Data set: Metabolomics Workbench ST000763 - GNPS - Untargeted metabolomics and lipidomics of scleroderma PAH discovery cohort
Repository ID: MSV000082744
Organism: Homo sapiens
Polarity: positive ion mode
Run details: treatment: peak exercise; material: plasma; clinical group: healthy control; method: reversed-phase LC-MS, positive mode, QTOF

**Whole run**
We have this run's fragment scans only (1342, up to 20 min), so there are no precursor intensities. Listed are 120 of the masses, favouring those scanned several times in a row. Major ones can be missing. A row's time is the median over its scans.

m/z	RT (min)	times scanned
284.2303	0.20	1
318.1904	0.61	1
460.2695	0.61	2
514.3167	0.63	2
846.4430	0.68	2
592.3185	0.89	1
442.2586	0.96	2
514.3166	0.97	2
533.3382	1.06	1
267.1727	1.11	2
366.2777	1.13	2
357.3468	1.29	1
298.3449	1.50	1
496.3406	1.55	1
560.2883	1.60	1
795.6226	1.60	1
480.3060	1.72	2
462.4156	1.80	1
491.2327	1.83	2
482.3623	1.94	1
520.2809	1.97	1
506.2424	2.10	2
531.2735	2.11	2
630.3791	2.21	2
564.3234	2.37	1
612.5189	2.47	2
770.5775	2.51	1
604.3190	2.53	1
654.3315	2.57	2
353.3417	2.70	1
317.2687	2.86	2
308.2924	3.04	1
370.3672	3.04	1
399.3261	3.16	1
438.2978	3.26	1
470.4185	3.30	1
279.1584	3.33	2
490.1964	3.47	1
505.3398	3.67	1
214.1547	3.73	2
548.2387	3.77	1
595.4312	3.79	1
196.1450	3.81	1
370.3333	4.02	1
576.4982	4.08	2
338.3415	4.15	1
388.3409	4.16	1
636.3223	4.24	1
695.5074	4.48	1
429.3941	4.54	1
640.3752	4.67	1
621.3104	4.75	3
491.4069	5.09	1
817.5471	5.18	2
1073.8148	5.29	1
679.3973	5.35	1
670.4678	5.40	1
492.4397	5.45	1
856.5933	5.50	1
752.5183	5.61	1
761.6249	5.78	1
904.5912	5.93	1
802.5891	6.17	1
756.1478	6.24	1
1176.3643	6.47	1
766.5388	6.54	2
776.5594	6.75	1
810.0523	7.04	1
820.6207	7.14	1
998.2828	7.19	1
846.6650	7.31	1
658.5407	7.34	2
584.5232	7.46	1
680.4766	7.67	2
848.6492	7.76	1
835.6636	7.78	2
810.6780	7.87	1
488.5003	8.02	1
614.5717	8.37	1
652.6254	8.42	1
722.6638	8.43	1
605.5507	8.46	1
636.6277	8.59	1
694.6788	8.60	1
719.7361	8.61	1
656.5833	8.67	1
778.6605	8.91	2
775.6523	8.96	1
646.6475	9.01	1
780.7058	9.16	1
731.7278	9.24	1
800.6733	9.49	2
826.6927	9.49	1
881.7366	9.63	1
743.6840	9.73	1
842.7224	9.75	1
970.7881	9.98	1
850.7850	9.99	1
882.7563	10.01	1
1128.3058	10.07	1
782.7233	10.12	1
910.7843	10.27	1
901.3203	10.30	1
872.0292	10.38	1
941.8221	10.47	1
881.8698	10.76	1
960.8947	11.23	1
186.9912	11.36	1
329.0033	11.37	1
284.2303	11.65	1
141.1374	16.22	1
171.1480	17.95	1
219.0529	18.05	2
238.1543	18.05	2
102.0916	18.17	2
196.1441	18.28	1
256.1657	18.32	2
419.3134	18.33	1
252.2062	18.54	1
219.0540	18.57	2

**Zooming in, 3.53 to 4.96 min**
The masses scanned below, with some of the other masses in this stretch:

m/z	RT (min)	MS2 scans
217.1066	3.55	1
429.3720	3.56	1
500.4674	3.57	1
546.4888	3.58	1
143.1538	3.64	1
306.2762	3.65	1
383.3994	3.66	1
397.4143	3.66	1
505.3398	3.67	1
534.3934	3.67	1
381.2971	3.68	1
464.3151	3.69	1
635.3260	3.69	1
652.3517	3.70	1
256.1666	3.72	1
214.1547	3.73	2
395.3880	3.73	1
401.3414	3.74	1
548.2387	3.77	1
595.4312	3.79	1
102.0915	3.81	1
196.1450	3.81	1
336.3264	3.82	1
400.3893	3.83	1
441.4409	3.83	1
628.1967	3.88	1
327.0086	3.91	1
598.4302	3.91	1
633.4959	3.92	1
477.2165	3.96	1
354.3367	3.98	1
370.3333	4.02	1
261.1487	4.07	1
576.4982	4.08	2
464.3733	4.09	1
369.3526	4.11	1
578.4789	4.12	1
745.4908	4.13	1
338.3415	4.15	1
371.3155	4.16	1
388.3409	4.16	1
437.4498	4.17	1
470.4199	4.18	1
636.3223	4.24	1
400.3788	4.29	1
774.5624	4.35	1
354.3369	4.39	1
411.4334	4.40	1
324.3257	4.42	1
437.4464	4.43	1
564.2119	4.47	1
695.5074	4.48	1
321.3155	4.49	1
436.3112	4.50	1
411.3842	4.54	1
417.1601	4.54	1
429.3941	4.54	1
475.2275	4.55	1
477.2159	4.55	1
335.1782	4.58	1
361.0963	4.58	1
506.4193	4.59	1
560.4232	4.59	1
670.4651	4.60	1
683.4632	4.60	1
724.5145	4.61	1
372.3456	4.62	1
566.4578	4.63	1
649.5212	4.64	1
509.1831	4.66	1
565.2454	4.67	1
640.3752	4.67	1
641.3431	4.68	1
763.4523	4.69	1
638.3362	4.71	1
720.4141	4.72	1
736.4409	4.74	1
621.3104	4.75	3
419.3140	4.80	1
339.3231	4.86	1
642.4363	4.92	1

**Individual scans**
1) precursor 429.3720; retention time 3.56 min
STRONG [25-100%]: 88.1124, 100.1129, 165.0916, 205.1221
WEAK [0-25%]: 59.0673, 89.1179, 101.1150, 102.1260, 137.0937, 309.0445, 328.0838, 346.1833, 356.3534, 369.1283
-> Ion formula C29H49O2+; adduct and structure open.

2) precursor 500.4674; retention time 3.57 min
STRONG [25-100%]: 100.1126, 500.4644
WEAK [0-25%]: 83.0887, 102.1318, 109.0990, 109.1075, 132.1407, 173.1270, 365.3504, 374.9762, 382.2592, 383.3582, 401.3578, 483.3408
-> By mass alone: 100.1126 C6H14N+. Formula candidates: C30H62NO4+, score 0.11.

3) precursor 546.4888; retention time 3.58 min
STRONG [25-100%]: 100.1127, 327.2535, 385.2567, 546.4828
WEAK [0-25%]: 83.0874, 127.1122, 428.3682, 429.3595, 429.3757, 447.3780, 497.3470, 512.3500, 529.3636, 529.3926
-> By mass alone: 127.1122 C8H15O+, 100.1127 C6H14N+.

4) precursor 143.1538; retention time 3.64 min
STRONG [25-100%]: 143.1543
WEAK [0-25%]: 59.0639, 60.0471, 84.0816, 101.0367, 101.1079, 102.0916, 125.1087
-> Likely formula C8H18N2 ([M+H]+, ion C8H19N2+). Likely class: Organonitrogen compounds.
Chance of each structure for C8H18N2 [M+H]+: N,N'-di(propan-2-yl)ethene-1,2-diamine, CC(C)NC=CNC(C)C: 6%; N,N'-di(propan-2-yl)ethanimidamide, CC(=NC(C)C)NC(C)C: 6%; other: 88%
Peak assignments: m/z 84.0816 C5H10N+ (loss of C3H9N); m/z 101.1079 C5H13N2+ (loss of C3H6); m/z 143.1543 C8H19N2+ precursor

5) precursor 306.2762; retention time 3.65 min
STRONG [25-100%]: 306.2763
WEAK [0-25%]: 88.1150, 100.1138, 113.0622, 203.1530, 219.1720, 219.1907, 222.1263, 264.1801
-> Ion formula C18H37NNaO+; adduct and structure open. This ion alone may not settle the call.

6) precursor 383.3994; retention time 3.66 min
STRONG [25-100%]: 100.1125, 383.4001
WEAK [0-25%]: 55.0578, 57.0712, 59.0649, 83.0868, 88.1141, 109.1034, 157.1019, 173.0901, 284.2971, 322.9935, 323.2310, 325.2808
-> By mass alone: 100.1125 C6H14N+. Formula candidates: C24H51N2O+, score 0.09.

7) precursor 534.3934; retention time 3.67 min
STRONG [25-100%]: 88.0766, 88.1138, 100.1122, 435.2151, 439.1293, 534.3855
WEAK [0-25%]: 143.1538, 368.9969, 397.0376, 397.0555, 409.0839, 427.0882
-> By mass alone: 143.1538 C8H19N2+, 100.1122 C6H14N+, 88.0766 C4H10NO+.

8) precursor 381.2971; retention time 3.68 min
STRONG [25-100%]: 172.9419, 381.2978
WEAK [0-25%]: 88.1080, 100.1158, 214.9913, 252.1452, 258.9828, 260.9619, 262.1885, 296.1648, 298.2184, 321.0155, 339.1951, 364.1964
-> Ion formula C21H42NaO4+; adduct and structure open. This ion alone may not settle the call.

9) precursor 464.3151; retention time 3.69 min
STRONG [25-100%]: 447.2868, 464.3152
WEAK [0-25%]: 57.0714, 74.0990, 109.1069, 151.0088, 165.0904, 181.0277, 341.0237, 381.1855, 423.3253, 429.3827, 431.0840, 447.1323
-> Formula candidates: C30H42NO3+, score 0.40.

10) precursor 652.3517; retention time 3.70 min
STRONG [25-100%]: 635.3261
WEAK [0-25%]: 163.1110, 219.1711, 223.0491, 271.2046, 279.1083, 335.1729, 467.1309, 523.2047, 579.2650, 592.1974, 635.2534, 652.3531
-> Ion formula probably C34H56NO7P2+.
Peak assignments: m/z 523.2047 C26H37O7P2+; m/z 579.2650 C30H45O7P2+ (loss of C4H11N); m/z 635.3261 C34H53O7P2+ (loss of NH3); m/z 652.3531 C34H56NO7P2+ precursor

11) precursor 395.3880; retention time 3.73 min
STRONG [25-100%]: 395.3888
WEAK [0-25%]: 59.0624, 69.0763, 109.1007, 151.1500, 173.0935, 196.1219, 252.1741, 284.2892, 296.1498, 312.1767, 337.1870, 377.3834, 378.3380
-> Ion formula C26H51O2+; adduct and structure open. This scan alone may not settle the call.

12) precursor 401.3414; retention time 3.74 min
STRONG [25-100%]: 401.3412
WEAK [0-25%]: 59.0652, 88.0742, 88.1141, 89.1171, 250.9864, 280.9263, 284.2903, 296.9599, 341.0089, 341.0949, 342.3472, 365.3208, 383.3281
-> Likely formula C27H44O2 ([M+H]+, ion C27H45O2+).

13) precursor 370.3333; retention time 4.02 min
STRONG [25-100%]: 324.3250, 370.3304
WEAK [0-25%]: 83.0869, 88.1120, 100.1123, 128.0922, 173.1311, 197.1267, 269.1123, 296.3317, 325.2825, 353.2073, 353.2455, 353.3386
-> Formula candidates: C22H44NO3+, score 0.83. If right, neutral C22H43NO3, [M+H]+. If C22H44NO3+: assigned ions: 324.3250 C21H42NO+, 100.1123 C6H14N+, 88.1120 C5H14N+.

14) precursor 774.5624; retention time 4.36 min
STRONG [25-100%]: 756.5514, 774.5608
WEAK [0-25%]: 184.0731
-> Likely the lipid PC 34:2;O (C42H80NO9P, [M+H]+).
Peak assignments: m/z 184.0731 C5H15NO4P+; m/z 756.5514 C42H79NO8P+ (loss of H2O); m/z 774.5608 C42H81NO9P+ precursor

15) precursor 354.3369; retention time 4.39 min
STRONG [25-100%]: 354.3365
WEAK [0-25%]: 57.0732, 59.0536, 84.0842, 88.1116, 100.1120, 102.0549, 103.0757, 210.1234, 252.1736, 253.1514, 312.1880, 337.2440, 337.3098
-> Ion formula probably C22H44NO2+.

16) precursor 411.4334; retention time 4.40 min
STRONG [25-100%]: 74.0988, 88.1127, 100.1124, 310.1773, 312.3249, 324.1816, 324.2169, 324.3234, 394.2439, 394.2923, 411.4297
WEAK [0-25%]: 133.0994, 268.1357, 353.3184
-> Ion formula probably C26H55N2O+. This scan alone may not settle the call.

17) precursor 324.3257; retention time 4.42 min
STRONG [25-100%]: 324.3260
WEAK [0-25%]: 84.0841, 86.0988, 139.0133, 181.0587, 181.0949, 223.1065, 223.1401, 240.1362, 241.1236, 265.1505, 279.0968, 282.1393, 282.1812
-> No confident match or formula.

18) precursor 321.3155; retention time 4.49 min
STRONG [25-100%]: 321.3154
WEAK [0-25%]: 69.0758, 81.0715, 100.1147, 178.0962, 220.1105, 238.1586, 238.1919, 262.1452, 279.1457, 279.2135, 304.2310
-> Ion formula probably C22H41O+. This scan alone may not settle the call.

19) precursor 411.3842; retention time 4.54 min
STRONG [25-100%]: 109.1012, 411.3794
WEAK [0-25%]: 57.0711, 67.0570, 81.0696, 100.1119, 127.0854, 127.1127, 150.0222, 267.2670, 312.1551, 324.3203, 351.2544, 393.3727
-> Precursor loses H2O to 393.3727. Formula candidates: C26H51O3+, score 0.94. If right, neutral C26H50O3, [M+H]+. If C26H51O3+: fragment formulas: 393.3727 C26H49O2+, 267.2670 C18H35O+, 127.1127 C8H15O+, 109.1012 C8H13+.

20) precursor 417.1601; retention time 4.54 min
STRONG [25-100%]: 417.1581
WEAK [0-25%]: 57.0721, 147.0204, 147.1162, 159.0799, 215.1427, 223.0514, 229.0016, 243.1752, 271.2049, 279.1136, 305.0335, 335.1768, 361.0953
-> Likely formula C19H30O6P2 ([M+H]+, ion C19H31O6P2+).
Chance of each structure for C19H30O6P2 [M+H]+: CC(C)(C)c1ccc(OP2OCC3(COP(O)OC3)CO2)c(C(C)(C)C)c1: 49%; other: 51%
Peak assignments: m/z 147.0204 C5H8O3P+; m/z 147.1162 C11H15+; m/z 159.0799 C11H11O+; m/z 215.1427 C15H19O+; m/z 223.0514 C11H12O3P+; m/z 229.0016 C5H11O6P2+; m/z 243.1752 C17H23O+; m/z 305.0335 C11H15O6P2+; m/z 335.1768 C19H28O3P+ (loss of H3O3P); m/z 361.0953 C15H23O6P2+ (loss of C4H8); m/z 417.1581 C19H31O6P2+ precursor

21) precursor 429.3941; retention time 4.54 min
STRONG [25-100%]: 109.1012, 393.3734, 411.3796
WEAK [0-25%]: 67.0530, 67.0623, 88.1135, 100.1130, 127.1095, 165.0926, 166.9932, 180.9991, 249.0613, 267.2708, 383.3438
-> Ion formula probably C26H53O4+. This ion alone may not settle the call.

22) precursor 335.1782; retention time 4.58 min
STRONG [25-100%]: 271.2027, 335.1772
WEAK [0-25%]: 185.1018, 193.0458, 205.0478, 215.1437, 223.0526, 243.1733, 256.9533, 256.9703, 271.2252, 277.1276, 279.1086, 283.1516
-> Ion formula probably C19H28O3P+. Possibly formed in the source.

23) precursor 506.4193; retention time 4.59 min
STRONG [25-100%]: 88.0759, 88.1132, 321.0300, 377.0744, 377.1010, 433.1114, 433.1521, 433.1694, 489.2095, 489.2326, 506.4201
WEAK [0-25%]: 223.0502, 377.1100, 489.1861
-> By mass alone: 88.1132 C5H14N+, 88.0759 C4H10NO+.

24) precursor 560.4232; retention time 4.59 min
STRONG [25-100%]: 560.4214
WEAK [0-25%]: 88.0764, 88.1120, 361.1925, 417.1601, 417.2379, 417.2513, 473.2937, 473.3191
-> By mass alone: 88.1120 C5H14N+, 88.0764 C4H10NO+.

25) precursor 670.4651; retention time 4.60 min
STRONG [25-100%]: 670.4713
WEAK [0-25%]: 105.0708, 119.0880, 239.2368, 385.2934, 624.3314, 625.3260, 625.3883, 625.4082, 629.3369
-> Precursor loses C2H7N to 625.4082. By mass alone: 105.0708 C8H9+.

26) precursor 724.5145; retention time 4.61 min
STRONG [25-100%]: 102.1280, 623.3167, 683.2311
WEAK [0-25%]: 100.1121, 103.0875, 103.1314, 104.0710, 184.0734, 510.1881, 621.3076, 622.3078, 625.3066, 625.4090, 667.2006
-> By mass alone: 102.1280 C6H16N+, 100.1121 C6H14N+.

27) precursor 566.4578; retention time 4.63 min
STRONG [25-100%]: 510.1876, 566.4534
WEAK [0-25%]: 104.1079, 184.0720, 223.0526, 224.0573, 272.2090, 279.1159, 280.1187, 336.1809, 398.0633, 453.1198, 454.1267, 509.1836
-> Ion formula probably C30H65NO6P+.

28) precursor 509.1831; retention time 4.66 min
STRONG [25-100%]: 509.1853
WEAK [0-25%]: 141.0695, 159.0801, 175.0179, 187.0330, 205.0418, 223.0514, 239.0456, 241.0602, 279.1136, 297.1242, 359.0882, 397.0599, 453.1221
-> Reads as metal adduct ion.

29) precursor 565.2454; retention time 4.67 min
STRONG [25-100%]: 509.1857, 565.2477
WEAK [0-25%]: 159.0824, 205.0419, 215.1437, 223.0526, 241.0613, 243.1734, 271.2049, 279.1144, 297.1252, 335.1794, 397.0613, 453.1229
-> Ion formula probably C29H43O7P2+.
Peak assignments: m/z 215.1437 C15H19O+; m/z 223.0526 C11H12O3P+; m/z 271.2049 C19H27O+; m/z 279.1144 C15H20O3P+; m/z 397.0613 C17H19O7P2+; m/z 453.1229 C21H27O7P2+; m/z 509.1857 C25H35O7P2+ (loss of C4H8); m/z 565.2477 C29H43O7P2+ precursor

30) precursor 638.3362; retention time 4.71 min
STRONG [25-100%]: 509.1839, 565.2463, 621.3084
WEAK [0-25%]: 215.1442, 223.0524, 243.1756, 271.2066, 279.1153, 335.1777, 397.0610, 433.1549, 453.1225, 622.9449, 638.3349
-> Ion formula probably C33H54NO7P2+.
Chance of each structure for C33H50O7P2 [M+NH4]+: CC(C)(C)c1ccc(OP2OCC3(CO2)COP(=O)(Oc2ccc(C(C)(C)C)cc2C(C)(C)C)OC3)c(C(C)(C)C)c1: 39%; other: 61%
Peak assignments: m/z 215.1442 C15H19O+; m/z 223.0524 C11H12O3P+; m/z 271.2066 C19H27O+; m/z 453.1225 C21H27O7P2+; m/z 509.1839 C25H35O7P2+; m/z 565.2463 C29H43O7P2+ (loss of C4H11N); m/z 621.3084 C33H51O7P2+ (loss of NH3); m/z 638.3349 C33H54NO7P2+ precursor

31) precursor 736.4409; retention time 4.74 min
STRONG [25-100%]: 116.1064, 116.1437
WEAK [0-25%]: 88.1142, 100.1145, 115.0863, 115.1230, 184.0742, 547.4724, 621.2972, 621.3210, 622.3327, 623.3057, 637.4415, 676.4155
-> By mass alone: 116.1437 C7H18N+, 115.0863 C5H11N2O+.

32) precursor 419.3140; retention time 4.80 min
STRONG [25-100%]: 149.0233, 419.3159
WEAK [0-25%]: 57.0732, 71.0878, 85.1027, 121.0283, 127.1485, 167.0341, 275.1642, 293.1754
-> Likely Diisononyl phthalate, CC(C)CCCCCCOC(=O)c1ccccc1C(=O)OCCCCCCC(C)C or a close isomer (C26H42O4, [M+H]+). Likely class: Benzene and substituted derivatives.
Peak assignments: m/z 127.1485 C9H19+; m/z 149.0233 C8H5O3+; m/z 275.1642 C17H23O3+; m/z 293.1754 C17H25O4+; m/z 419.3159 C26H43O4+ precursor

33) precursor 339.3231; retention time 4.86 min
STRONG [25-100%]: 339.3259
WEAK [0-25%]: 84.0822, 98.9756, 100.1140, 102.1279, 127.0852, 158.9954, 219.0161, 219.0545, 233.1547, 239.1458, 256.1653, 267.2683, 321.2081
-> By mass alone: 102.1279 C6H16N+.

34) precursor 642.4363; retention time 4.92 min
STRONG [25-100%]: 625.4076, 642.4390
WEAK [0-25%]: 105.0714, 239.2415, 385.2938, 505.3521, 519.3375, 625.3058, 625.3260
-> Ion formula probably C38H60NO7+.
Chance of each structure for C38H56O7 [M+NH4]+: CCCCCCCCCCCCCCCC(=O)OCC(O)C1OC(c2ccc(C)cc2)OC2COC(c3ccc(C)cc3)OC21 (in silico): 10%; other: 90%
Peak assignments: m/z 385.2938 C22H41O5+; m/z 505.3521 C30H49O6+; m/z 625.4076 C38H57O7+ (loss of NH3); m/z 642.4390 C38H60NO7+ precursor

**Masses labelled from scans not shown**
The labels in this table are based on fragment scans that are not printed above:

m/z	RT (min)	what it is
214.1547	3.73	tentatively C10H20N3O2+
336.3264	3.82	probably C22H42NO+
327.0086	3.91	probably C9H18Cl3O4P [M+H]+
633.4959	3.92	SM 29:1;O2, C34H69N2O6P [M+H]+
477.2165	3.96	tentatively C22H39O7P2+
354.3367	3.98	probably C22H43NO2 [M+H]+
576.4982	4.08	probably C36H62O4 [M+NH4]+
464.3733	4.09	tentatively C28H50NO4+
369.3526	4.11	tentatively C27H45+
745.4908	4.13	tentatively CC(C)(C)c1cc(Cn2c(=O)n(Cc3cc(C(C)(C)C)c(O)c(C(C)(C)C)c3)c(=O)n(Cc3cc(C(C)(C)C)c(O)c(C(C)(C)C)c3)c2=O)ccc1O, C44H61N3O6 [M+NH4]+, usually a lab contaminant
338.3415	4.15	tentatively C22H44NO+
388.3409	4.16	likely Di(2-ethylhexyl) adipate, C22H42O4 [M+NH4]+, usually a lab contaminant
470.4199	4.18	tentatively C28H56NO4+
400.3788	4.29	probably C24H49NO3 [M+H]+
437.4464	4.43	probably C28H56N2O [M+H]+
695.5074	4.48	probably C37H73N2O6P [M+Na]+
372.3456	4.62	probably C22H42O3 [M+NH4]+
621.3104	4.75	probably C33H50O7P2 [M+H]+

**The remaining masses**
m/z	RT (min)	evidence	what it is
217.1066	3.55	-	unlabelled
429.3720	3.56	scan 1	probably C29H49O2+
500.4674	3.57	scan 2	unlabelled
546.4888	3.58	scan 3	unlabelled
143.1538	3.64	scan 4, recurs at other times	probably C8H18N2 [M+H]+ (perhaps background, or a peak's tail)
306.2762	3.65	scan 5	probably C18H37NNaO+
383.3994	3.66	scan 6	unlabelled
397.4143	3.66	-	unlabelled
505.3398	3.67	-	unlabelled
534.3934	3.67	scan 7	unlabelled
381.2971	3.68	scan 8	probably C21H42NaO4+
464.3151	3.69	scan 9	unlabelled
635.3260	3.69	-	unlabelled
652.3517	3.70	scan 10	tentatively C34H56NO7P2+
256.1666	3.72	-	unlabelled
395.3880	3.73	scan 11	probably C26H51O2+
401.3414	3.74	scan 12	probably C27H44O2 [M+H]+
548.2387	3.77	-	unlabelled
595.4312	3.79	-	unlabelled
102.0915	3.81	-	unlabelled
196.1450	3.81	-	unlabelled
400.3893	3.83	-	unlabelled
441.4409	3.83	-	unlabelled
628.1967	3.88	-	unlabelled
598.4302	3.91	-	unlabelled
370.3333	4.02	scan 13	unlabelled
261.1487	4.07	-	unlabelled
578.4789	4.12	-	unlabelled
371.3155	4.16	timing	probably [M+H]+ of the molecule that gives 388.3409 (likely Di(2-ethylhexyl) adipate), usually a lab contaminant
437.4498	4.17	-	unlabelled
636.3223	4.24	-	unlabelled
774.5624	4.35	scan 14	likely PC 34:2;O, C42H80NO9P [M+H]+
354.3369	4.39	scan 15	tentatively C22H44NO2+
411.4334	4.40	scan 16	tentatively C26H55N2O+
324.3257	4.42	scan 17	unlabelled
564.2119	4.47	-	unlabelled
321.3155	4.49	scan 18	tentatively C22H41O+
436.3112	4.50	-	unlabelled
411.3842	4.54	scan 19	unlabelled
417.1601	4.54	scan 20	probably C19H30O6P2 [M+H]+
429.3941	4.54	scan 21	tentatively C26H53O4+
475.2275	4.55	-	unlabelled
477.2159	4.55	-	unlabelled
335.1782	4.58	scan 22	tentatively C19H28O3P+
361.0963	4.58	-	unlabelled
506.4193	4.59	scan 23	unlabelled
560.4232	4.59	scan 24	unlabelled
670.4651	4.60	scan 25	unlabelled
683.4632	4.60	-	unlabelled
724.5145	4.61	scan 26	unlabelled
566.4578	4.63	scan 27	tentatively C30H65NO6P+
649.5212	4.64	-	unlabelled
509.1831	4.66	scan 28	probably a metal adduct ion
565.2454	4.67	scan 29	tentatively C29H43O7P2+
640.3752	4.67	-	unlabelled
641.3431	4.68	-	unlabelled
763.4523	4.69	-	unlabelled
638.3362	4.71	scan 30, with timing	probably [M+NH4]+ of the molecule that gives 621.3104 (C33H50O7P2)
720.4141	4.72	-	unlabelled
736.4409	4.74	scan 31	unlabelled
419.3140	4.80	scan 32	likely Diisononyl phthalate or an isomer, C26H42O4 [M+H]+, usually a lab contaminant
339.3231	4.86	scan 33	unlabelled
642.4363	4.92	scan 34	tentatively C38H60NO7+

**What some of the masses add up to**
- At 4.16 min, 2 masses probably come from one molecule, likely Di(2-ethylhexyl) adipate (C22H42O4), usually a lab contaminant: 388.3409 [M+NH4]+ and 371.3155 [M+H]+.
- At 4.75 min, 2 masses probably come from one molecule, C33H50O7P2: 621.3104 [M+H]+ and 638.3362 [M+NH4]+.